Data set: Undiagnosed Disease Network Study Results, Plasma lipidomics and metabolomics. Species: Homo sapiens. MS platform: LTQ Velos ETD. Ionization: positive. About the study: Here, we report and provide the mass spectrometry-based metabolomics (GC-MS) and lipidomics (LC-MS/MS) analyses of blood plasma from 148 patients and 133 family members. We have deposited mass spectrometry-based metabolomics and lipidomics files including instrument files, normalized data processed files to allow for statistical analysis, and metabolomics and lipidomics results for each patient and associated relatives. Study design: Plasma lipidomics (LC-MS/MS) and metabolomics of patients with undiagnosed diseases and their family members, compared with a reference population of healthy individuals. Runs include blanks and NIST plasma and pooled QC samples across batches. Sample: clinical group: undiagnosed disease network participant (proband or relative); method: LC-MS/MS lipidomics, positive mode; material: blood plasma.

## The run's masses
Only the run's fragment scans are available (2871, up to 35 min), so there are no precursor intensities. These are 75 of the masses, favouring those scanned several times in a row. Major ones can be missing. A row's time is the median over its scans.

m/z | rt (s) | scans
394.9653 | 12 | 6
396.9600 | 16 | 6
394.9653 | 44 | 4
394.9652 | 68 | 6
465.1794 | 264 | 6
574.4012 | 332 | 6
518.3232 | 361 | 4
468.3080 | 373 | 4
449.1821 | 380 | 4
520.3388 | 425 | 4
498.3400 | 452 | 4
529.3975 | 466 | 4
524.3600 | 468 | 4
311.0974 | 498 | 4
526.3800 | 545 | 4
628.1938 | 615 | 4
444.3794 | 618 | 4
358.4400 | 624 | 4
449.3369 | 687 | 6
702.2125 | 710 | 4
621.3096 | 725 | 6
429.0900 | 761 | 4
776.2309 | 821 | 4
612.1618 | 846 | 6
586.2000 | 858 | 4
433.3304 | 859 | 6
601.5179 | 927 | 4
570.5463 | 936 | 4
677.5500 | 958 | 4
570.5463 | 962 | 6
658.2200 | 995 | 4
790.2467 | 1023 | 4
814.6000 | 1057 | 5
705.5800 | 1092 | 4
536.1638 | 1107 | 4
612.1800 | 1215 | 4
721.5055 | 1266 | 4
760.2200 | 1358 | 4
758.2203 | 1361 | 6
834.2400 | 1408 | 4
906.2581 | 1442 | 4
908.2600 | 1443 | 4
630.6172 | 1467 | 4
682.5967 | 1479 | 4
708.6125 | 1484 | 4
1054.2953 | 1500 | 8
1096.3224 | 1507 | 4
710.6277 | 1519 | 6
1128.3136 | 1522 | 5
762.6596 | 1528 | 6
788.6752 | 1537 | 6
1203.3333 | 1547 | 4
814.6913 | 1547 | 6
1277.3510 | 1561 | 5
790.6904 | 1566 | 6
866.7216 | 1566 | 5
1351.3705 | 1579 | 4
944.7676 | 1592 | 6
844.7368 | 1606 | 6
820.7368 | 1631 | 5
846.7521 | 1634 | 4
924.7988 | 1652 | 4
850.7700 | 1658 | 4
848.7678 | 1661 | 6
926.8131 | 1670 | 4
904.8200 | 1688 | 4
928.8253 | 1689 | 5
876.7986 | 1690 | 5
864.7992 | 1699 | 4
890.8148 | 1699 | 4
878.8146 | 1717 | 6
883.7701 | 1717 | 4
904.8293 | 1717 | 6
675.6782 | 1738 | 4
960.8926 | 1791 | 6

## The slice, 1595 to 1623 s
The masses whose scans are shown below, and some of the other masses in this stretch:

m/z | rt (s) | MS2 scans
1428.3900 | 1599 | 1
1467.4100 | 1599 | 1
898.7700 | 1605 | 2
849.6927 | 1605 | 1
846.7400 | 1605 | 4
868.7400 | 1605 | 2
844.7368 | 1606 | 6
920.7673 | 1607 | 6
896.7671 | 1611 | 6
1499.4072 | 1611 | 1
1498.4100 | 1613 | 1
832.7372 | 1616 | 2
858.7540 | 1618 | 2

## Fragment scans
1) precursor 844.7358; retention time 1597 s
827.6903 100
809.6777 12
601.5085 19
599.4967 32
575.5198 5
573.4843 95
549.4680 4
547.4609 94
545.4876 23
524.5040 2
Ion formula C53H98NO6+; adduct and structure open.

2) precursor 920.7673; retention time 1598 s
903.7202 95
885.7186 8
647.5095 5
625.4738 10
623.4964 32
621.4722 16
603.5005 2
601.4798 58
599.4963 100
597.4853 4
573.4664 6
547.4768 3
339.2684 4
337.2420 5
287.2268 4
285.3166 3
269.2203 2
Ion formula C59H102NO6+; adduct and structure open.

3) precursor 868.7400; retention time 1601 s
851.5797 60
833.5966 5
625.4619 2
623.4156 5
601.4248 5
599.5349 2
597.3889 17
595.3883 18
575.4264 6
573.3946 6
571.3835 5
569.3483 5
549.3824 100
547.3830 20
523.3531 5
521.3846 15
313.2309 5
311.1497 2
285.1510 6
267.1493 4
Best ion formula, uncertain: C55H98NO6+. A better scan would help confirm this. Much of the strong signal is not assigned to this ion.

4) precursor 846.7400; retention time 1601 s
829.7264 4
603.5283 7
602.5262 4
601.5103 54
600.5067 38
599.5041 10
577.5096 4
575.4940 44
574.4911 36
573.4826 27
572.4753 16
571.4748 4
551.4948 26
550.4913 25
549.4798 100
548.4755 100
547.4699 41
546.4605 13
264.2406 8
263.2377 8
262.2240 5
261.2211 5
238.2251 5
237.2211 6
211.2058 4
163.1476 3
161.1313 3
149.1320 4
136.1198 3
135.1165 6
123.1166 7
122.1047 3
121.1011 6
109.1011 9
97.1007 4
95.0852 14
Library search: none. No formula scored well. Fragments with one fitting formula: 135.1165 C10H15+, 123.1166 C9H15+, 121.1011 C9H13+, 109.1011 C8H13+, 95.0852 C7H11+.

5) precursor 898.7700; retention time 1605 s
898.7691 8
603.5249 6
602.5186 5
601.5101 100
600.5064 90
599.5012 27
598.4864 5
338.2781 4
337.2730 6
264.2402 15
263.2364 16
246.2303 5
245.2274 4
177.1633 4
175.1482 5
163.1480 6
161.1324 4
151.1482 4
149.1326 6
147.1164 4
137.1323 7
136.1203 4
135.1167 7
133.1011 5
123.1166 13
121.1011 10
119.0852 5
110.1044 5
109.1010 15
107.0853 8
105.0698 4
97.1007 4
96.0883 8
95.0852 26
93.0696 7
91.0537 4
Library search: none. No formula scored well. Fragments with one fitting formula: 163.1480 C12H19+, 149.1326 C11H17+, 137.1323 C10H17+, 135.1167 C10H15+, 123.1166 C9H15+, 121.1011 C9H13+, 109.1010 C8H13+, 107.0853 C8H11+, 95.0852 C7H11+, 93.0696 C7H9+.

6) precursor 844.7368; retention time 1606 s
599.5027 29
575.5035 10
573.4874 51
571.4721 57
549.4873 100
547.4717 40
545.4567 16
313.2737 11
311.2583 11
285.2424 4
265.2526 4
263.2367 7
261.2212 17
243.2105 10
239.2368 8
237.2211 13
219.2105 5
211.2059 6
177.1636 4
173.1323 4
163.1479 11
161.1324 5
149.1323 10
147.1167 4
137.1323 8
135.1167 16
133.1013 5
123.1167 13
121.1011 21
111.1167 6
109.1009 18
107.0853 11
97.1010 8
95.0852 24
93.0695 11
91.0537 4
Level 3: TG 50:4 | C53H94O6 | [M+NH4]+.
Assigned peaks:
599.5027: C39H67O4+
575.5035: C37H67O4+
573.4874: C37H65O4+
571.4721: C37H63O4+
549.4873: C35H65O4+
547.4717: C35H63O4+
545.4567: C35H61O4+
313.2737: C19H37O3+
311.2583: C19H35O3+
265.2526: C18H33O+
263.2367: C18H31O+
261.2212: C18H29O+
243.2105: C18H27+
239.2368: C16H31O+
237.2211: C16H29O+
219.2105: C16H27+
211.2059: C14H27O+
173.1323: C13H17+
163.1479: C12H19+
161.1324: C12H17+
149.1323: C11H17+
147.1167: C11H15+
137.1323: C10H17+
135.1167: C10H15+
133.1013: C10H13+
123.1167: C9H15+
121.1011: C9H13+
111.1167: C8H15+
109.1009: C8H13+
107.0853: C8H11+
97.1010: C7H13+
95.0852: C7H11+
93.0695: C7H9+
91.0537: C7H7+

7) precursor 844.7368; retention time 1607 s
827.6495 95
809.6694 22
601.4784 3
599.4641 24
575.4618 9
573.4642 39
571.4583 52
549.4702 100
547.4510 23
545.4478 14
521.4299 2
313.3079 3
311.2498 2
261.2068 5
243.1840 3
Best ion formula, uncertain: C53H98NO6+. Much of the strong signal is not assigned to this ion.

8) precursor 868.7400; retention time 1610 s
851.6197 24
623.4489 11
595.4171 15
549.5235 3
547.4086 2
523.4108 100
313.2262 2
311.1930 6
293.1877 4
Best ion formula, uncertain: C55H98NO6+. A better scan would help confirm this.

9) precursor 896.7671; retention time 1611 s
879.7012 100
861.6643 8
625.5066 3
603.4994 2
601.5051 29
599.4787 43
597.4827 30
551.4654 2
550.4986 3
Best ion formula, uncertain: C57H102NO6+. Much of the strong signal is not assigned to this ion.

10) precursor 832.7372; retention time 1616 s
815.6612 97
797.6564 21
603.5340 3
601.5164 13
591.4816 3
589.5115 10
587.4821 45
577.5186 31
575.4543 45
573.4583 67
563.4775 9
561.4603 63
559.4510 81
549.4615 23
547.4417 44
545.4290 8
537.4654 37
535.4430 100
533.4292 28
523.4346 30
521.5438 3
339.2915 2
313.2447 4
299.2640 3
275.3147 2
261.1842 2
Best ion formula, uncertain: C52H98NO6+. A better scan would help confirm this. Much of the strong signal is not assigned to this ion.

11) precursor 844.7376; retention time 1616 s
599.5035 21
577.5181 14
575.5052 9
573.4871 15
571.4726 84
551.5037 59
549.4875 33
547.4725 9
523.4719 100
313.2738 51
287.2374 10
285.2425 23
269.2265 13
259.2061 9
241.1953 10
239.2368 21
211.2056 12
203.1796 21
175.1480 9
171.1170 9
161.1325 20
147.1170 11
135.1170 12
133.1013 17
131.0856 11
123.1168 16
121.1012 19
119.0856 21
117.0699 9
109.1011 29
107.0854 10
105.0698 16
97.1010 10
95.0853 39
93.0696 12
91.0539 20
[M+NH4]+ of TG 50:4, C53H94O6 (rule-based lipid annotation). Sum composition; the individual chains are not resolved.
Assigned peaks:
599.5035: C39H67O4+
577.5181: C37H69O4+
575.5052: C37H67O4+
573.4871: C37H65O4+
571.4726: C37H63O4+
551.5037: C35H67O4+
549.4875: C35H65O4+
547.4725: C35H63O4+
523.4719: C33H63O4+
313.2738: C19H37O3+
287.2374: C20H31O+
285.2425: C17H33O3+
269.2265: C20H29+
259.2061: C18H27O+
241.1953: C18H25+
239.2368: C16H31O+
211.2056: C14H27O+
203.1796: C15H23+
175.1480: C13H19+
171.1170: C13H15+
161.1325: C12H17+
147.1170: C11H15+
135.1170: C10H15+
133.1013: C10H13+
131.0856: C10H11+
123.1168: C9H15+
121.1012: C9H13+
119.0856: C9H11+
117.0699: C9H9+
109.1011: C8H13+
107.0854: C8H11+
105.0698: C8H9+
97.1010: C7H13+
95.0853: C7H11+
93.0696: C7H9+
91.0539: C7H7+

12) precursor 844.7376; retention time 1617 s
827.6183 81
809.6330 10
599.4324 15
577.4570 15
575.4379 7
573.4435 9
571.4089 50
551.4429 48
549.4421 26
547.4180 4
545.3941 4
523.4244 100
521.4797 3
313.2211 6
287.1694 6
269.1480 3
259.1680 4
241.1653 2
Ion formula C53H98NO6+; adduct and structure open. A better scan would help confirm this. Much of the strong signal is not assigned to this ion.

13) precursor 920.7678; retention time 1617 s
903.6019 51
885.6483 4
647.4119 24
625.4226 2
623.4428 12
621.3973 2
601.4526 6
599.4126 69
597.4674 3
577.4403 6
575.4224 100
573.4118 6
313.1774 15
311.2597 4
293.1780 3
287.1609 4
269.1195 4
Best ion formula, uncertain: C59H102NO6+.

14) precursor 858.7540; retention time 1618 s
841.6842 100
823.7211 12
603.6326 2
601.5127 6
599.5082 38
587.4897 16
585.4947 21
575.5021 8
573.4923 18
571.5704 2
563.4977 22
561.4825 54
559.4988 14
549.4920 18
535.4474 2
Ion formula C54H100NO6+; adduct and structure open. A better scan would help confirm this.

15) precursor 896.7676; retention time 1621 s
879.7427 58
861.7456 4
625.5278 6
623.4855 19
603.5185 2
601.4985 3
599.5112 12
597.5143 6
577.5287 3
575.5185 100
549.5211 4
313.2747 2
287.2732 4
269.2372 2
Ion C57H102NO6+, likely [M+NH4]+ of C57H98O6; structure open. (p = 0.95).
Assigned peaks:
879.7427: C57H99O6+ loss of NH3
575.5185: C41H67O+
287.2732: C21H35+

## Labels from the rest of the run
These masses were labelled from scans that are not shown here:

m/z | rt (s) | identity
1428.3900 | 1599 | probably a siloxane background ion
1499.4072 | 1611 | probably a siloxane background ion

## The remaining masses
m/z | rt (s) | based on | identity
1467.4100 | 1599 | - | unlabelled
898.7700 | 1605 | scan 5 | unlabelled
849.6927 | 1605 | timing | probably [M+Na]+ of the molecule that gives 844.7368 (TG 50:4)
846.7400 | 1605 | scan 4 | unlabelled
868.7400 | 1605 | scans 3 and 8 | tentatively C55H98NO6+ (the spectrum may be mixed)
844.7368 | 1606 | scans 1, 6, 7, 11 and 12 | TG 50:4, C53H94O6 [M+NH4]+
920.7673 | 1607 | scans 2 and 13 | probably C59H102NO6+
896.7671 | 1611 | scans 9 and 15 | probably C57H98O6 [M+NH4]+
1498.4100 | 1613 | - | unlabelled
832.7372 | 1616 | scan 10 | tentatively C52H98NO6+ (the spectrum may be mixed)
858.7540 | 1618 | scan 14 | probably C54H100NO6+

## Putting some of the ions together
- At 1606 s, 2 masses probably come from one molecule, TG 50:4 (C53H94O6): 844.7368 [M+NH4]+ and 849.6927 [M+Na]+.